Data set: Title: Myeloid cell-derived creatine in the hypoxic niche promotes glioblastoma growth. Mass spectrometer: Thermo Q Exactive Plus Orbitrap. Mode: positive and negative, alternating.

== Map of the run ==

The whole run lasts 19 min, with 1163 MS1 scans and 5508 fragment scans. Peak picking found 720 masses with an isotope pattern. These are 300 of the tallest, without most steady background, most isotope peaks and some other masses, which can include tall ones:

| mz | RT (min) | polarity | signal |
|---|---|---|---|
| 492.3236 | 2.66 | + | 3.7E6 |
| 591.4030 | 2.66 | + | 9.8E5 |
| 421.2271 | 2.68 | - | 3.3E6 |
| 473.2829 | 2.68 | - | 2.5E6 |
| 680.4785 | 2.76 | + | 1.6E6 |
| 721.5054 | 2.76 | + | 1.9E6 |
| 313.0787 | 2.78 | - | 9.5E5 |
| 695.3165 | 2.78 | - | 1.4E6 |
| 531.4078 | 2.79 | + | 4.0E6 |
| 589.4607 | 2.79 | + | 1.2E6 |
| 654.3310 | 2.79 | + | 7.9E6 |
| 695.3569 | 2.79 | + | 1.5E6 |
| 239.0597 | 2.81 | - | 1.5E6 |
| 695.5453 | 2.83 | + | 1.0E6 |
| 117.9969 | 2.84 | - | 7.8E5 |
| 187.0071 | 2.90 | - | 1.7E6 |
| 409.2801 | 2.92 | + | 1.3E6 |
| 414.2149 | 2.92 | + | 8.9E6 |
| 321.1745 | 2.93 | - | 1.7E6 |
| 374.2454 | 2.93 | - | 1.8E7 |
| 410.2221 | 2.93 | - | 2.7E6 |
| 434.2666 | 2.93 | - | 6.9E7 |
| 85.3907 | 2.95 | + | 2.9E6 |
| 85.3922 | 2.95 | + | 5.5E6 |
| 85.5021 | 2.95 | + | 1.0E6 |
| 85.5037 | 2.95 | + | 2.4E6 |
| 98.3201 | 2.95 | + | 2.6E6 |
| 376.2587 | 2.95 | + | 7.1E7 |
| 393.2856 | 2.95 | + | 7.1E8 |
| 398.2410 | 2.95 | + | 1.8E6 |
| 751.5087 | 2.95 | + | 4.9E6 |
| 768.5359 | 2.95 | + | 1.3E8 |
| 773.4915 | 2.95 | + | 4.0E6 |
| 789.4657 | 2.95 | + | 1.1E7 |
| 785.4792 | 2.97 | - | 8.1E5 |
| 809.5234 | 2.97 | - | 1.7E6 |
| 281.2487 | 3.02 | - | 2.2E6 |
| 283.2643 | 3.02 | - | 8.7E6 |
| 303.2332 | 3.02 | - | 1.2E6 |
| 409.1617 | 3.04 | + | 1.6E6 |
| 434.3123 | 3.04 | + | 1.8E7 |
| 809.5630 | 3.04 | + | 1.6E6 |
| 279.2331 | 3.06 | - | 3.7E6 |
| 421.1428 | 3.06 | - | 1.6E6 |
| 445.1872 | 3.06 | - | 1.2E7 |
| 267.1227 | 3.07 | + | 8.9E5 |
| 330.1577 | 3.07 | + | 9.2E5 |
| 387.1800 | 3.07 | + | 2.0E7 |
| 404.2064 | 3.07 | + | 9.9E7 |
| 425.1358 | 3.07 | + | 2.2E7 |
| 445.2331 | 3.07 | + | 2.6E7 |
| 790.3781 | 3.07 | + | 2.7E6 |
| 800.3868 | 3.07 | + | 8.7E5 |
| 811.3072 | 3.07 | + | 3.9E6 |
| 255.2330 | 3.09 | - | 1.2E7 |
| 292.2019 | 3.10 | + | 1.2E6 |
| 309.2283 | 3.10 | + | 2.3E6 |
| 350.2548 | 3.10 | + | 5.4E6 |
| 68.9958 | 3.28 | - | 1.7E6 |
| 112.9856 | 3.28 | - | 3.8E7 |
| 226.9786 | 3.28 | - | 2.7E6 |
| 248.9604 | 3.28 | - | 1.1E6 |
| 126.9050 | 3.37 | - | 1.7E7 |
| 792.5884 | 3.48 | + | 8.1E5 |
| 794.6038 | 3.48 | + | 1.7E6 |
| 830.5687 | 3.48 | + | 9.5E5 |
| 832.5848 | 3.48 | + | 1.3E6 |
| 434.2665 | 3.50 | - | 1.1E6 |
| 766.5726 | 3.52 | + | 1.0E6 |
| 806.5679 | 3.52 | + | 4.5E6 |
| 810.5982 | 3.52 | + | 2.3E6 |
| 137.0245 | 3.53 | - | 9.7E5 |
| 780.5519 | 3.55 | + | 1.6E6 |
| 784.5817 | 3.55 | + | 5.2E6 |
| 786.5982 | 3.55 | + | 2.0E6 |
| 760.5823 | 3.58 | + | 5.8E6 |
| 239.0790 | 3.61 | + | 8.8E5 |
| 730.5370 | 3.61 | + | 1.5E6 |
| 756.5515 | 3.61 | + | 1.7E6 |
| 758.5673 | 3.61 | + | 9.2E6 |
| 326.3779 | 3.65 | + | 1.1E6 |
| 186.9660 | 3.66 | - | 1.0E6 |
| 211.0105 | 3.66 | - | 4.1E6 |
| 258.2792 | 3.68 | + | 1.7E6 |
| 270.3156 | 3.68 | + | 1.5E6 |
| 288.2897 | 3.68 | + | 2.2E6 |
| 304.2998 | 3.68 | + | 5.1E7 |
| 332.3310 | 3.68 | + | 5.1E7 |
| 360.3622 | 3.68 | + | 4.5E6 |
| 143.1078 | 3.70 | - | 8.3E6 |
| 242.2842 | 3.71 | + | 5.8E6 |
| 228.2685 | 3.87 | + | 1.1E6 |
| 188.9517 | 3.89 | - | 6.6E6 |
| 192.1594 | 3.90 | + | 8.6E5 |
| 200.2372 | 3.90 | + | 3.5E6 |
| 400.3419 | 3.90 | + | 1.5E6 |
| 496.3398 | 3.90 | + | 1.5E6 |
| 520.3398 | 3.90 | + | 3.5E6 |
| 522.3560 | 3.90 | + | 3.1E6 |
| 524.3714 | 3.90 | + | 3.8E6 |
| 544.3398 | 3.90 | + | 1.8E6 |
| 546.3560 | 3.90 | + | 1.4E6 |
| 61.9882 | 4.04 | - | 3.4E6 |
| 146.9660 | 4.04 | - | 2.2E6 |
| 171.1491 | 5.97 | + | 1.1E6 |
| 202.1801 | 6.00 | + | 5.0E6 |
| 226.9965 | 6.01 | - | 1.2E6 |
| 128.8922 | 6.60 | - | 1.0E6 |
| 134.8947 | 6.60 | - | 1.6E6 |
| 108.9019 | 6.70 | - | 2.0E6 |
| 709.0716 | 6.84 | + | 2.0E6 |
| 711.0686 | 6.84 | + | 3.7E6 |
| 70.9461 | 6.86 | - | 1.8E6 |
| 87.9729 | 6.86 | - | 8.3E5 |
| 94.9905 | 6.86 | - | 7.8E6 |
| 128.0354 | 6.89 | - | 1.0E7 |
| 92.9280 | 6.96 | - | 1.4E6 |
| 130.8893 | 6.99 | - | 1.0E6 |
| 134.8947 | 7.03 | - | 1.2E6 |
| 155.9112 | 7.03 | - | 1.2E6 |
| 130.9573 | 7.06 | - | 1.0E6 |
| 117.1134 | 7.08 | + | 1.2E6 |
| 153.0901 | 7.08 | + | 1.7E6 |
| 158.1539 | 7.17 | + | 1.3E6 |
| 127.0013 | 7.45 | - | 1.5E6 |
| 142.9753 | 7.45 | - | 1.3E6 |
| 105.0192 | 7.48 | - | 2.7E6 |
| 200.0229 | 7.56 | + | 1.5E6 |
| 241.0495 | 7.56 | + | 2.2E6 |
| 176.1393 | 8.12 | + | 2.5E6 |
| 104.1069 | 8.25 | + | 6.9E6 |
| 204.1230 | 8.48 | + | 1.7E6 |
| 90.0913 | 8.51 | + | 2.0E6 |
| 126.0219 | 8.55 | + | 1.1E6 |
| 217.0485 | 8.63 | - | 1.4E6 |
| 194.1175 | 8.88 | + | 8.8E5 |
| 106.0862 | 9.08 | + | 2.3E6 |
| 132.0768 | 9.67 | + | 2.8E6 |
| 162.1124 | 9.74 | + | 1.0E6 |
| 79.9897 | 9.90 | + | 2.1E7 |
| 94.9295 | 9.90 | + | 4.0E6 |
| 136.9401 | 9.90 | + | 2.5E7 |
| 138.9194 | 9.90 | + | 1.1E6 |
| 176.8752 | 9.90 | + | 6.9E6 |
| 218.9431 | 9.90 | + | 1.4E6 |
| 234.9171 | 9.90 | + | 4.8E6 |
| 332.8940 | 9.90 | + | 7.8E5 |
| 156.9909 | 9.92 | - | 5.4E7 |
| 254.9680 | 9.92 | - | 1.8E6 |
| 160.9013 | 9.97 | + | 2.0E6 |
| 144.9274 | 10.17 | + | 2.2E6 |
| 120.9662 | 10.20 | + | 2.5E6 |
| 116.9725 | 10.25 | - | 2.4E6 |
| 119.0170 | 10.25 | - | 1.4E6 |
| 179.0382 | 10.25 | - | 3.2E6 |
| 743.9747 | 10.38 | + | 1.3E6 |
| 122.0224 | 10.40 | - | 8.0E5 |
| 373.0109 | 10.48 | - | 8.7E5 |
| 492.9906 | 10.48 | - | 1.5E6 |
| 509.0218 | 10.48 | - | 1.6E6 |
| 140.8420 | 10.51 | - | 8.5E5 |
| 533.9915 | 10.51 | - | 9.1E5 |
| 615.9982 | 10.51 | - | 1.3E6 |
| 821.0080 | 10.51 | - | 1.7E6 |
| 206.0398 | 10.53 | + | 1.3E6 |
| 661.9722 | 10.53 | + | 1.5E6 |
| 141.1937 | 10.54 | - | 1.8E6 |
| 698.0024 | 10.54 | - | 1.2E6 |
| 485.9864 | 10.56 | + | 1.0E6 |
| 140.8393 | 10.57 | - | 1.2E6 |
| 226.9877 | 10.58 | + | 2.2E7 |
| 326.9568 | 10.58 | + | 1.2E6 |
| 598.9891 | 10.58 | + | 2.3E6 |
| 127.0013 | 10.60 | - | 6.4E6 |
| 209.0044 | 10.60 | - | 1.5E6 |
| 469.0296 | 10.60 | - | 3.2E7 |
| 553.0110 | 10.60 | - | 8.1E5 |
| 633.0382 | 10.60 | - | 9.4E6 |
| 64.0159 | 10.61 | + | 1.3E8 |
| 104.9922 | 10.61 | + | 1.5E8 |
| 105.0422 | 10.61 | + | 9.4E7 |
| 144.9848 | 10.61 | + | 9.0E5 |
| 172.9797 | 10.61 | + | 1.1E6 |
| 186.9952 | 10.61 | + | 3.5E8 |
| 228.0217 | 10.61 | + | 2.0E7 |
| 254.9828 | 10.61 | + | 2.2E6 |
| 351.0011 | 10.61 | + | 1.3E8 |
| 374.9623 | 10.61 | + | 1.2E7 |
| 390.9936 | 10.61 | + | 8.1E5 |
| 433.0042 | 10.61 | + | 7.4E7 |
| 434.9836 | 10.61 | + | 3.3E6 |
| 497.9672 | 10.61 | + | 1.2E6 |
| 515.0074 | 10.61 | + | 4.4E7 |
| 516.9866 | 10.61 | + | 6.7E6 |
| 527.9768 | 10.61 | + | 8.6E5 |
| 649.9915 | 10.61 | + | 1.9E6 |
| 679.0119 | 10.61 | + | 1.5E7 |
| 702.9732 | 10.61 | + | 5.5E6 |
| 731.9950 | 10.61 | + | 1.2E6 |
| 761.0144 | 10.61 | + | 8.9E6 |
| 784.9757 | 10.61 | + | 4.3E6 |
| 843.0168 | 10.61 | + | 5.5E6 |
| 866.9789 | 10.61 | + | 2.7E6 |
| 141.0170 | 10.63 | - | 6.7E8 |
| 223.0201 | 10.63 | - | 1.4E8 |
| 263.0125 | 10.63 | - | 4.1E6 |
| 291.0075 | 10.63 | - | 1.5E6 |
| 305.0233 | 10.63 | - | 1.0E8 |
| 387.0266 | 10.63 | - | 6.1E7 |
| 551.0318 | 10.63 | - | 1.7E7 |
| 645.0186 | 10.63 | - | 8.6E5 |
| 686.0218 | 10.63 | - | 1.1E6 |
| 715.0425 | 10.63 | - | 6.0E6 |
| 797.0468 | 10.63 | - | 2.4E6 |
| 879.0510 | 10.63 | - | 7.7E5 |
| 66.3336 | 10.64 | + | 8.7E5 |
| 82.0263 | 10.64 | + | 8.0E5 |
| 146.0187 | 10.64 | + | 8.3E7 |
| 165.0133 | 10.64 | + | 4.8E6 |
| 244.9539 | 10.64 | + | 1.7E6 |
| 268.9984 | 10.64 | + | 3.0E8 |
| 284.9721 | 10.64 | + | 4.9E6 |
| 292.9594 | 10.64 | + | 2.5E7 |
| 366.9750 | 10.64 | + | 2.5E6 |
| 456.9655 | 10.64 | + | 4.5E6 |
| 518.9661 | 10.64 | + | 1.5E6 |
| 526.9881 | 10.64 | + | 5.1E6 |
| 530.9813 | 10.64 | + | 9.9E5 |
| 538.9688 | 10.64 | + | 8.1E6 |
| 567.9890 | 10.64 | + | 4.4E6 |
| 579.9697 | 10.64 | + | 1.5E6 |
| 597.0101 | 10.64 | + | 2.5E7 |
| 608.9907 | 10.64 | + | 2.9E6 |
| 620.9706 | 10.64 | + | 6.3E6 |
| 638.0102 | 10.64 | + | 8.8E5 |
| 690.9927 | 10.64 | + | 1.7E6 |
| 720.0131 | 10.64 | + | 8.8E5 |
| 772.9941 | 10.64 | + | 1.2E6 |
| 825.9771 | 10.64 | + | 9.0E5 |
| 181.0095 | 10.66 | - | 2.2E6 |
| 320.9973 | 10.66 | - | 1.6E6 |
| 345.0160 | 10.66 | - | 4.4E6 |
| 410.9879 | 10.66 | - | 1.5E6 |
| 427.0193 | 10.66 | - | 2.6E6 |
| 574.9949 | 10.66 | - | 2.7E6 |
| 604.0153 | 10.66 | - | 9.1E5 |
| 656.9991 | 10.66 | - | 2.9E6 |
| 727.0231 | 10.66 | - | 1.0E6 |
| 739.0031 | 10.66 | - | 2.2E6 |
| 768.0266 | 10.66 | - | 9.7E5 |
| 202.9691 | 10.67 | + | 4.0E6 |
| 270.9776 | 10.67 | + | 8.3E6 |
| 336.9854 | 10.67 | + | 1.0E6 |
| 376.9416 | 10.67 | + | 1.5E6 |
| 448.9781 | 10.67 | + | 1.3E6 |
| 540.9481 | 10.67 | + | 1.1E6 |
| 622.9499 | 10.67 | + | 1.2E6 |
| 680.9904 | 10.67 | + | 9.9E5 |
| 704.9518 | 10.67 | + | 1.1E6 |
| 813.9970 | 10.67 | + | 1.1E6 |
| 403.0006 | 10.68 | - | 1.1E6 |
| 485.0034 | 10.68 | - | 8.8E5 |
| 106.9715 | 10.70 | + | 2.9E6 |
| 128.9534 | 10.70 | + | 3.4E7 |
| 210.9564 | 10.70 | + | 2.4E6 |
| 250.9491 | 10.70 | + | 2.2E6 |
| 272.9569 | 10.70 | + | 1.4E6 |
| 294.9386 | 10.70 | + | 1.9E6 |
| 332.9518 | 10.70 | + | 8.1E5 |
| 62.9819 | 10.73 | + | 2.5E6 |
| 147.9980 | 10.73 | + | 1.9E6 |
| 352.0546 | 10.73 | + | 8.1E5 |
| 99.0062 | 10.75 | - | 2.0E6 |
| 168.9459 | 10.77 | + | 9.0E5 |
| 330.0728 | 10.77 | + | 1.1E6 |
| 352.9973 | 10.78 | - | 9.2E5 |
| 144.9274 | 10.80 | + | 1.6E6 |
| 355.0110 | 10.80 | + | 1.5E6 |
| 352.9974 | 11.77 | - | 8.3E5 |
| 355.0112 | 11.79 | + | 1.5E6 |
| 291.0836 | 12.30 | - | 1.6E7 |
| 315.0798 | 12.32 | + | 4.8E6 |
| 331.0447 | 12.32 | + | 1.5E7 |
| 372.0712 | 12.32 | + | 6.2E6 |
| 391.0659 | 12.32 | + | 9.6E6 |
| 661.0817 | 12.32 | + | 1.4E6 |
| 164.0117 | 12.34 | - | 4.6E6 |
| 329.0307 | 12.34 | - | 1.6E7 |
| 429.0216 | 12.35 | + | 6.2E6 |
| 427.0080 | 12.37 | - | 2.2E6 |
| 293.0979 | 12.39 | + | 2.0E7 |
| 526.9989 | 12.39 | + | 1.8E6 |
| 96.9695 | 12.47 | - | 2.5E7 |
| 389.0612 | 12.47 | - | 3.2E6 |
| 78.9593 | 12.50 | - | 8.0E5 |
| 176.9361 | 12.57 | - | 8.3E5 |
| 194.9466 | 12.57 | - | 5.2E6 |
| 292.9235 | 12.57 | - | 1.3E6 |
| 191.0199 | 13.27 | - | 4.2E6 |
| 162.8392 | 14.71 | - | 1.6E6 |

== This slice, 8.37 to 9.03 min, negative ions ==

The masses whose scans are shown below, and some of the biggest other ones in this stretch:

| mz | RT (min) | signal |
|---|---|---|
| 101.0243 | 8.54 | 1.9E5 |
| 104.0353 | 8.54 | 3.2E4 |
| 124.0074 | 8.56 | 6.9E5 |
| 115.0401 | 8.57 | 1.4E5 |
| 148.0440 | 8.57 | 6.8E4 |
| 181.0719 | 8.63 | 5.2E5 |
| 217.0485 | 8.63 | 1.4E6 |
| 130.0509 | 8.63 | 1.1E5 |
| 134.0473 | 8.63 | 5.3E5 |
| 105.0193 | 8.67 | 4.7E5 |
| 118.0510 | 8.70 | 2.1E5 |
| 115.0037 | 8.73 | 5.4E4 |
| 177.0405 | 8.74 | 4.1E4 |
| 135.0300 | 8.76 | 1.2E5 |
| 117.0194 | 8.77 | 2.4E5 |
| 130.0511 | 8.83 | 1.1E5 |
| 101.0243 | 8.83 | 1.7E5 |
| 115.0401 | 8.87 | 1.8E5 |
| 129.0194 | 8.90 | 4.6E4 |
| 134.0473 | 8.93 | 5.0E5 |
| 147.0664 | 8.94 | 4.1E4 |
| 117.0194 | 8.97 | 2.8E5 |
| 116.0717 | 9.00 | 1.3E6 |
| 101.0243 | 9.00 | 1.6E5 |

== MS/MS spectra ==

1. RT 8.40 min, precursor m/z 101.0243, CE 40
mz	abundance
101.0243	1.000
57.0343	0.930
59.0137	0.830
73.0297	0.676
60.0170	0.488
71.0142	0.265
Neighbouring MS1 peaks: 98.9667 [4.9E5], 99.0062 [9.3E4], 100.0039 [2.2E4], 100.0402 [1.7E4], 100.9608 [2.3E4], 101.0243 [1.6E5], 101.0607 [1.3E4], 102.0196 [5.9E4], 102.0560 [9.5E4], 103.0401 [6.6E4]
C4H5O3-; most likely C4H6O3 as [M-H]-. No structure assigned.
Peaks:
  101.0243: precursor
  73.0297: C3H5O2-
  71.0142: C3H3O2-
  59.0137: C2H3O2-
  57.0343: C3H5O-

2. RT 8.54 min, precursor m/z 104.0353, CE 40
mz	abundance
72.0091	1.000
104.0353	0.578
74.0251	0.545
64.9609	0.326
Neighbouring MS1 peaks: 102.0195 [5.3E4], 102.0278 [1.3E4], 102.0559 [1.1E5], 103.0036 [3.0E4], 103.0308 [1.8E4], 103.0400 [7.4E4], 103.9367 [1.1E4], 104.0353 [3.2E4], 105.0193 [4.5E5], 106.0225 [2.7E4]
C3H6NO3-; most likely C3H7NO3 as [M-H]-. No structure assigned.
Structure candidates for C3H7NO3 [M-H]-, most likely first:
  SERINE, NC(CO)C(=O)O: 0.41
  1-amino-1,3-dihydroxypropan-2-one, NC(O)C(=O)CO: 0.10
  other: 0.49
Peaks:
  104.0353: precursor
  74.0251: C2H4NO2-
  72.0091: C2H2NO2-

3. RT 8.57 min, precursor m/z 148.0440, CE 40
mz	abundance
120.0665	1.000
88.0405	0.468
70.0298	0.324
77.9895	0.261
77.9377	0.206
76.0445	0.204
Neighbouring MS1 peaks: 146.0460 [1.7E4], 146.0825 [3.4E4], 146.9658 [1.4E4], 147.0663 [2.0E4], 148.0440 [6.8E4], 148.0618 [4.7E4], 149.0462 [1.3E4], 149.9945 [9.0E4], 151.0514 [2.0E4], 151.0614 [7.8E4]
By mass alone: 88.0405 C3H6NO2-, 70.0298 C3H4NO-.

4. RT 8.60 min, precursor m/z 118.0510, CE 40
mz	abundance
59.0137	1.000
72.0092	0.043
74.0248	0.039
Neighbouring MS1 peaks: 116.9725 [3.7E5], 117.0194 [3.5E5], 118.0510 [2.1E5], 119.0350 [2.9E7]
C4H8NO3-; most likely C4H9NO3 as [M-H]-. No structure assigned. Class: Carboxylic acids and derivatives.
Structure candidates for C4H9NO3 [M-H]-, most likely first:
  threonine, CC(O)C(N)C(=O)O: 0.44
  N-hydroxy-N-(2-hydroxyethyl)acetamide, CC(=O)N(O)CCO: 0.09
  .gamma.-Amino-.beta.-hydroxybutyric acid, NCC(O)CC(=O)O: 0.08
  N-ethoxy-N-hydroxyacetamide, CCON(O)C(C)=O: 0.08
  N-hydroxy-N-(1-hydroxyethyl)acetamide, CC(=O)N(O)C(C)O: 0.05
  other: 0.26
Peaks:
  72.0092: C2H2NO2-
  59.0137: C2H3O2-

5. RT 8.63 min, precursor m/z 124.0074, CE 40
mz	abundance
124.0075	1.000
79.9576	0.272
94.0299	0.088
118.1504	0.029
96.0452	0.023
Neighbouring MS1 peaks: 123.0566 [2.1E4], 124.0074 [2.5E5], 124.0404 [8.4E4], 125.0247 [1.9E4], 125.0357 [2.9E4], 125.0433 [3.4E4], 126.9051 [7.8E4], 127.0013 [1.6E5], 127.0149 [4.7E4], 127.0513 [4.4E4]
Best structure, with high confidence: Taurine, NCCS(=O)(=O)O (C2H7NO3S, [M-H]-). Class: Organic sulfonic acids and derivatives.
Structure candidates for C2H7NO3S [M-H]-, most likely first:
  Taurine, NCCS(=O)(=O)O: 0.94
  other: 0.06

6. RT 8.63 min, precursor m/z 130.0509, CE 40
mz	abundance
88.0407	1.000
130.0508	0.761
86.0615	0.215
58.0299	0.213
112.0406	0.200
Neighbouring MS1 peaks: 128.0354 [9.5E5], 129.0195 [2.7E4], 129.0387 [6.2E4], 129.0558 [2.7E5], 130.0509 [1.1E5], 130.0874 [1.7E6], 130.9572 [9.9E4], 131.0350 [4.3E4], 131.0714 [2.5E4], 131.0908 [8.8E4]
Tentatively N-acetylalanine, CC(=O)NC(C)C(=O)O or a related isomer (C5H9NO3, [M-H]-). Class: Carboxylic acids and derivatives. The spectrum may be mixed.
Structure candidates for C5H9NO3 [M-H]-, most likely first:
  N-acetylalanine, CC(=O)NC(C)C(=O)O: 0.25
  N-Acetyl-beta-alanine, CC(=O)NCCC(=O)O: 0.17
  other: 0.58
Peaks:
  130.0508: precursor
  112.0406: C5H6NO2-
  88.0407: C3H6NO2-
  86.0615: C4H8NO-
  58.0299: C2H4NO-

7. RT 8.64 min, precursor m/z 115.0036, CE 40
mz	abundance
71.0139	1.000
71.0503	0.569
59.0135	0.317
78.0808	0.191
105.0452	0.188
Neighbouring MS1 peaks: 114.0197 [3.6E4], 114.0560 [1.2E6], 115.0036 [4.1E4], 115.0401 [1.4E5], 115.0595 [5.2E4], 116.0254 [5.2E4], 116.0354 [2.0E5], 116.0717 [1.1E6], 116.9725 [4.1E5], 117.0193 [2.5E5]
Ion formula C4H3O4-; adduct and structure open.
Peaks:
  71.0139: C3H3O2-
  59.0135: C2H3O2-

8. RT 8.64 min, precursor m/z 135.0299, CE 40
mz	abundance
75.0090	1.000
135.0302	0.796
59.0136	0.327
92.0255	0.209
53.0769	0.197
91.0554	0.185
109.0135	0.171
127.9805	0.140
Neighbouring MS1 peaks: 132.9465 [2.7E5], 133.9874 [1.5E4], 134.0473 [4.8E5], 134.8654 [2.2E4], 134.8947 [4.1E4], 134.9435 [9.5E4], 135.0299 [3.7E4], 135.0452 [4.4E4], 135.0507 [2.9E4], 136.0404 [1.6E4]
Ion formula C4H7O5-; adduct and structure open. Class: Organooxygen compounds.
Peaks:
  135.0302: precursor
  109.0135: C2H5O5-
  75.0090: C2H3O3-
  59.0136: C2H3O2-

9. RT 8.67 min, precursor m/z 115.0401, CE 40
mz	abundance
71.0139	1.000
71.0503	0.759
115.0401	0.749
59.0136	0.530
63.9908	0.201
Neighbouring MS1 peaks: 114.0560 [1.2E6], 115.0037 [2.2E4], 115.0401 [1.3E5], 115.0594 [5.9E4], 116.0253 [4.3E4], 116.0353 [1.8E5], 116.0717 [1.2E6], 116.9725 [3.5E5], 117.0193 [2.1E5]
C5H7O3-; most likely C5H8O3 as [M-H]-. No structure assigned.
Structure candidates for C5H8O3 [M-H]-, most likely first:
  5-oxopentanoate, O=CCCCC(=O)O: 0.17
  other: 0.83
Peaks:
  115.0401: precursor
  71.0503: C4H7O-
  71.0139: C3H3O2-
  59.0136: C2H3O2-

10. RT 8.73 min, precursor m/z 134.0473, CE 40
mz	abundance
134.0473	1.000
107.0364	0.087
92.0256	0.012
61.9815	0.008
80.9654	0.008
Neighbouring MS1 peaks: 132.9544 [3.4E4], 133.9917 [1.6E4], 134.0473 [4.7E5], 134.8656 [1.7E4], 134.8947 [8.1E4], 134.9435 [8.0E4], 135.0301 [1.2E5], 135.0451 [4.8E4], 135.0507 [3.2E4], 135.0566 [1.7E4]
Ion formula C5H4N5-; adduct and structure open.
Peaks:
  134.0473: precursor
  107.0364: C4H3N4-
  92.0256: C4H2N3-

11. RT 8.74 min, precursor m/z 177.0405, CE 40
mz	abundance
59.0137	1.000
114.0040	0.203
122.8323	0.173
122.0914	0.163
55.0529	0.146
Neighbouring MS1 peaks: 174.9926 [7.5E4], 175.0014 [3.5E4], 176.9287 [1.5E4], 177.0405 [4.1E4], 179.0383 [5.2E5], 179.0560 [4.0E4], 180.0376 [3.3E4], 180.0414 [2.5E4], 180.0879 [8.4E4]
Ion formula C6H9O6-; adduct and structure open.
Peaks:
  59.0137: C2H3O2-

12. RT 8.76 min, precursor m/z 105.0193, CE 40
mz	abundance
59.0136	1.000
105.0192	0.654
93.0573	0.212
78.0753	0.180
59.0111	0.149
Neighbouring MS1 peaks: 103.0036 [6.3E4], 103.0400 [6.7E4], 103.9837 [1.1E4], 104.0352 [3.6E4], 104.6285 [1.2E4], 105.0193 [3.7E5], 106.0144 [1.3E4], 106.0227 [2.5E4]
Ion formula C3H5O4-; adduct and structure open.
Peaks:
  105.0192: precursor
  59.0136: C2H3O2-

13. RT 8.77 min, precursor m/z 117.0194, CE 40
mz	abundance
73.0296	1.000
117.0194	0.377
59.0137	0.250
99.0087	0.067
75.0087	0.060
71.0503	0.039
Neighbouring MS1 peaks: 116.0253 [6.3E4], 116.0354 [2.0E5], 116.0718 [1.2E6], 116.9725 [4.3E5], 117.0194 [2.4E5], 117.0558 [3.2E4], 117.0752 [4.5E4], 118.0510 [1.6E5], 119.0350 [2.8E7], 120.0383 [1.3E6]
Ion formula C4H5O4-; adduct and structure open.
Peaks:
  117.0194: precursor
  99.0087: C4H3O3-
  75.0087: C2H3O3-
  73.0296: C3H5O2-
  59.0137: C2H3O2-

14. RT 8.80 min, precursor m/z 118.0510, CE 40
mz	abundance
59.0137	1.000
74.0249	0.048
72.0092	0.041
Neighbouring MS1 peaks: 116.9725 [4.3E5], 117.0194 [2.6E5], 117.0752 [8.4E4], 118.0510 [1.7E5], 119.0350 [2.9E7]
C4H8NO3-; most likely C4H9NO3 as [M-H]-. No structure assigned. Class: Carboxylic acids and derivatives.
Structure candidates for C4H9NO3 [M-H]-, most likely first:
  threonine, CC(O)C(N)C(=O)O: 0.44
  N-hydroxy-N-(2-hydroxyethyl)acetamide, CC(=O)N(O)CCO: 0.09
  .gamma.-Amino-.beta.-hydroxybutyric acid, NCC(O)CC(=O)O: 0.08
  N-ethoxy-N-hydroxyacetamide, CCON(O)C(C)=O: 0.08
  N-hydroxy-N-(1-hydroxyethyl)acetamide, CC(=O)N(O)C(C)O: 0.05
  other: 0.26
Peaks:
  74.0249: C2H4NO2-
  72.0092: C2H2NO2-
  59.0137: C2H3O2-

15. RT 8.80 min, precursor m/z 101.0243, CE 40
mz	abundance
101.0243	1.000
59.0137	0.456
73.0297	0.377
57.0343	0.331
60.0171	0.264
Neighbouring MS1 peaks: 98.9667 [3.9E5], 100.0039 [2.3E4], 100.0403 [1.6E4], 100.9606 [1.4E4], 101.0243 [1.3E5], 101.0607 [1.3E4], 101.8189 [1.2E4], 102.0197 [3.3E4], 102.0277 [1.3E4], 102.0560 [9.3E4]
C4H5O3-; most likely C4H6O3 as [M-H]-. No structure assigned.
Structure candidates for C4H6O3 [M-H]-, most likely first:
  2-Oxobutyric acid, CCC(=O)C(=O)O: 0.06
  3-hydroxybut-2-enoic acid, CC(O)=CC(=O)O: 0.06
  Methylmalonic acid semialdehyde, CC(C=O)C(=O)O: 0.04
  other: 0.84
Peaks:
  101.0243: precursor
  73.0297: C3H5O2-
  59.0137: C2H3O2-
  57.0343: C3H5O-

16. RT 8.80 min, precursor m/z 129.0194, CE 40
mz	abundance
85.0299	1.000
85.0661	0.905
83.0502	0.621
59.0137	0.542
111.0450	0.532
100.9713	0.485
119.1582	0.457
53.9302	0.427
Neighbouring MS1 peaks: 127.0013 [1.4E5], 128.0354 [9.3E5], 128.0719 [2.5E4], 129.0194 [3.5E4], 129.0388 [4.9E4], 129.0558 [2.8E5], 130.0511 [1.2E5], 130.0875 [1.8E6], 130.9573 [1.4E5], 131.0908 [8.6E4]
C5H5O4-; most likely C5H6O4 as [M-H]-. No structure assigned. The spectrum may be mixed.

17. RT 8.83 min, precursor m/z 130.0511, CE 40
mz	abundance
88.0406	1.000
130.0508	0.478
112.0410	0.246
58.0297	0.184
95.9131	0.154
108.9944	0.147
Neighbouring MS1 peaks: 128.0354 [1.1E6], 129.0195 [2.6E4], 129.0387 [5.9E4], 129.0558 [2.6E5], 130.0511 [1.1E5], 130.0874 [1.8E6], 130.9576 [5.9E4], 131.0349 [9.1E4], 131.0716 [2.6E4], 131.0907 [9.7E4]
C5H8NO3-; most likely C5H9NO3 as [M-H]-. No structure assigned.
Structure candidates for C5H9NO3 [M-H]-, most likely first:
  N-acetylalanine, CC(=O)NC(C)C(=O)O: 0.30
  2-(1-hydroxyethenylamino)propanoic acid, C=C(O)NC(C)C(=O)O: 0.04
  N-Acetyl-beta-alanine, CC(=O)NCCC(=O)O: 0.04
  other: 0.62
Peaks:
  130.0508: precursor
  112.0410: C5H6NO2-
  88.0406: C3H6NO2-
  58.0297: C2H4NO-

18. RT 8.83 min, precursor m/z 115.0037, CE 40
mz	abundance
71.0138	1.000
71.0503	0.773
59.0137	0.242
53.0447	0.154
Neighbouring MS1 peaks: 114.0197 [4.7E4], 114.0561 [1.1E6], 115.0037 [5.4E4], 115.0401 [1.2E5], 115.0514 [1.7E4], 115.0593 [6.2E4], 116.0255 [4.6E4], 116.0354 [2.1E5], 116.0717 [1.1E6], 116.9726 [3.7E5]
Ion formula C4H3O4-; adduct and structure open.
Peaks:
  71.0138: C3H3O2-
  59.0137: C2H3O2-

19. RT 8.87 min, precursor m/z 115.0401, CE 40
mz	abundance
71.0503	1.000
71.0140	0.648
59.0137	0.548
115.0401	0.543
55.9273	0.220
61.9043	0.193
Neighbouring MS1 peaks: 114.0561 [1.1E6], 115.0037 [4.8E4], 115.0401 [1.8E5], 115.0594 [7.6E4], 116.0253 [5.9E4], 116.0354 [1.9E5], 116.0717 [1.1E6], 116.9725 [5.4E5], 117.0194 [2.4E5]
C5H7O3-; most likely C5H8O3 as [M-H]-. No structure assigned.
Structure candidates for C5H8O3 [M-H]-, most likely first:
  dimethyloxirane-2-carboxylic acid, CC1(C)OC1C(=O)O: 0.26
  5-oxopentanoate, O=CCCCC(=O)O: 0.10
  Levulinic acid, CC(=O)CCC(=O)O: 0.04
  other: 0.60
Peaks:
  115.0401: precursor
  71.0503: C4H7O-
  71.0140: C3H3O2-
  59.0137: C2H3O2-

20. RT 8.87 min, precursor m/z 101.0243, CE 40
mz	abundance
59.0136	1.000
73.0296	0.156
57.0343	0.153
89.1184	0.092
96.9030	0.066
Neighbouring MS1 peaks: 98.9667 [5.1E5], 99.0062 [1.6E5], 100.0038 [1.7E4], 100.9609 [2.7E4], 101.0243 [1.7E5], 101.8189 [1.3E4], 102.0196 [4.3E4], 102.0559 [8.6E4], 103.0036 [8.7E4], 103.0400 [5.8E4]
C4H5O3-; most likely C4H6O3 as [M-H]-. No structure assigned.
Structure candidates for C4H6O3 [M-H]-, most likely first:
  Acetic anhydride, CC(=O)OC(C)=O: 0.20
  3,4-dihydroxybut-3-en-2-one, CC(=O)C(O)=CO: 0.17
  Methyl pyruvate, COC(=O)C(C)=O: 0.04
  other: 0.59
Peaks:
  73.0296: C3H5O2-
  59.0136: C2H3O2-
  57.0343: C3H5O-

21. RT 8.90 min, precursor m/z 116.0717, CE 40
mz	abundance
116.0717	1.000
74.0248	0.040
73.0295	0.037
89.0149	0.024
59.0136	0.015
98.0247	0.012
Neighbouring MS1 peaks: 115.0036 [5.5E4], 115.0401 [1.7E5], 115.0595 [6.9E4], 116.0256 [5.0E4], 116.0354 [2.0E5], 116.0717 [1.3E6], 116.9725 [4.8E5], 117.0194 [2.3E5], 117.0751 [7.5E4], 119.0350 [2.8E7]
Ion formula C5H10NO2-; adduct and structure open. Class: Carboxylic acids and derivatives.
Peaks:
  116.0717: precursor
  74.0248: C2H4NO2-
  73.0295: C3H5O2-
  59.0136: C2H3O2-

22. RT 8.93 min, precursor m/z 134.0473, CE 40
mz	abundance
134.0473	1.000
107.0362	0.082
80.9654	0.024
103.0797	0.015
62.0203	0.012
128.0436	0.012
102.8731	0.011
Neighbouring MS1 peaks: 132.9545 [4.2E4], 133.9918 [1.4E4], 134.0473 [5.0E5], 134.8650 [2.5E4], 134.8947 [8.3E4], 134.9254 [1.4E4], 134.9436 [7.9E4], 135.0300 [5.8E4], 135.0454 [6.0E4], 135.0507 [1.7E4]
Ion formula C5H4N5-; adduct and structure open.
Peaks:
  134.0473: precursor
  107.0362: C4H3N4-

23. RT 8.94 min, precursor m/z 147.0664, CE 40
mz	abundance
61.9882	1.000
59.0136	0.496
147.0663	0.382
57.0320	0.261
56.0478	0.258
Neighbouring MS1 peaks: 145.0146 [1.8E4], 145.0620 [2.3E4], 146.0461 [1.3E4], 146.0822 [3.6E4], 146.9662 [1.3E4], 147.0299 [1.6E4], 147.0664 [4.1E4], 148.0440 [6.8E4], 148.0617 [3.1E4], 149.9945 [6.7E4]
Ion formula C6H11O4-; adduct and structure open. Much of the strong signal is not assigned to this ion.

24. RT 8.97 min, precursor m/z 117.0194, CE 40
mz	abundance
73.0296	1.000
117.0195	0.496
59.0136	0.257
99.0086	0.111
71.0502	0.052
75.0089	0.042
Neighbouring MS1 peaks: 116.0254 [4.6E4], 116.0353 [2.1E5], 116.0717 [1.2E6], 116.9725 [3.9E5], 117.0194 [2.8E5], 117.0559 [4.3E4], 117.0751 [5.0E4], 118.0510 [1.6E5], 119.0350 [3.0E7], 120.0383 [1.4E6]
Ion formula C4H5O4-; adduct and structure open.
Peaks:
  117.0195: precursor
  99.0086: C4H3O3-
  75.0089: C2H3O3-
  73.0296: C3H5O2-
  59.0136: C2H3O2-

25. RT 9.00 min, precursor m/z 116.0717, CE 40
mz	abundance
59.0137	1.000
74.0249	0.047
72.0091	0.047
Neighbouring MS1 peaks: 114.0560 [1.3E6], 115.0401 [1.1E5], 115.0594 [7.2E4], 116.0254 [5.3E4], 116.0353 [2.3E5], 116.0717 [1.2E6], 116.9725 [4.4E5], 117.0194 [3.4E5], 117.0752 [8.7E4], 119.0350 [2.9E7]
Ion formula C5H10NO2-; adduct and structure open.
Peaks:
  74.0249: C2H4NO2-
  72.0091: C2H2NO2-
  59.0137: C2H3O2-

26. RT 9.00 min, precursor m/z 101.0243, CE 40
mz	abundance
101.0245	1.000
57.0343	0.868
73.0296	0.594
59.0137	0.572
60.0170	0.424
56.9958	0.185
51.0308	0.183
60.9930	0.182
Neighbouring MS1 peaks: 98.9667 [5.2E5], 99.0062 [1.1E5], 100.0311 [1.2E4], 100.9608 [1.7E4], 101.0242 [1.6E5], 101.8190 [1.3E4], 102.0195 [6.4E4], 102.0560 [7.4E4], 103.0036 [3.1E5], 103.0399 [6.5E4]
C4H5O3-; most likely C4H6O3 as [M-H]-. No structure assigned.
Structure candidates for C4H6O3 [M-H]-, most likely first:
  2-Oxobutyric acid, CCC(=O)C(=O)O: 0.06
  3-hydroxybut-2-enoic acid, CC(O)=CC(=O)O: 0.06
  Methylmalonic acid semialdehyde, CC(C=O)C(=O)O: 0.04
  other: 0.84
Peaks:
  101.0245: precursor
  73.0296: C3H5O2-
  60.9930: CHO3-
  59.0137: C2H3O2-
  57.0343: C3H5O-

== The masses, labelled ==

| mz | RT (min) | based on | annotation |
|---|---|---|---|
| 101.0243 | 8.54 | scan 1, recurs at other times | probably C4H6O3 [M-H]- (perhaps background, or a peak's tail) |
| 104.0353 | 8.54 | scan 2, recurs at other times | probably C3H7NO3 [M-H]- (perhaps background, or a peak's tail) |
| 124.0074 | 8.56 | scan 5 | Taurine, C2H7NO3S [M-H]- |
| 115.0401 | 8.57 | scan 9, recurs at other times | probably C5H8O3 [M-H]- (perhaps background, or a peak's tail) |
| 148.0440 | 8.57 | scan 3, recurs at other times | unassigned (perhaps background, or a peak's tail) |
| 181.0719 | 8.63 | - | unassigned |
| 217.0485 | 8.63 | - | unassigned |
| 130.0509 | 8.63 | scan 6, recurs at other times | tentatively N-acetylalanine or an isomer, C5H9NO3 [M-H]- (the spectrum may be mixed) (perhaps background, or a peak's tail) |
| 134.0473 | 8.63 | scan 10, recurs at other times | C5H4N5- (perhaps background, or a peak's tail) |
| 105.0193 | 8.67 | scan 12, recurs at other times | C3H5O4- (perhaps background, or a peak's tail) |
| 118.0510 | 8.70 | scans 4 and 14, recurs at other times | probably C4H9NO3 [M-H]- (perhaps background, or a peak's tail) |
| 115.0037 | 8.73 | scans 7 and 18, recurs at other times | C4H3O4- (perhaps background, or a peak's tail) |
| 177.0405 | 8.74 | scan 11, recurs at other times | C6H9O6- (perhaps background, or a peak's tail) |
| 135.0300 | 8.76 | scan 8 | C4H7O5- |
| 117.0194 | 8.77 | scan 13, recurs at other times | C4H5O4- (perhaps background, or a peak's tail) |
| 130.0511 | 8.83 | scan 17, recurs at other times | probably C5H9NO3 [M-H]- (perhaps background, or a peak's tail) |
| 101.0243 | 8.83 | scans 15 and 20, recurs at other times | probably C4H6O3 [M-H]- (perhaps background, or a peak's tail) |
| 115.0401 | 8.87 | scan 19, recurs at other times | probably C5H8O3 [M-H]- (perhaps background, or a peak's tail) |
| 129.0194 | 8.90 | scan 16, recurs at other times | probably C5H6O4 [M-H]- (the spectrum may be mixed) (perhaps background, or a peak's tail) |
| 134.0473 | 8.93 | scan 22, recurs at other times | C5H4N5- (perhaps background, or a peak's tail) |
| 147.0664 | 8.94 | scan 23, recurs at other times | probably C6H11O4- (the spectrum may be mixed) (perhaps background, or a peak's tail) |
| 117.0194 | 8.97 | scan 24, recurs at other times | C4H5O4- (perhaps background, or a peak's tail) |
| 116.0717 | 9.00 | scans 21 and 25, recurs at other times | C5H10NO2- (perhaps background, or a peak's tail) |
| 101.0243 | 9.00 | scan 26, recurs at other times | probably C4H6O3 [M-H]- (perhaps background, or a peak's tail) |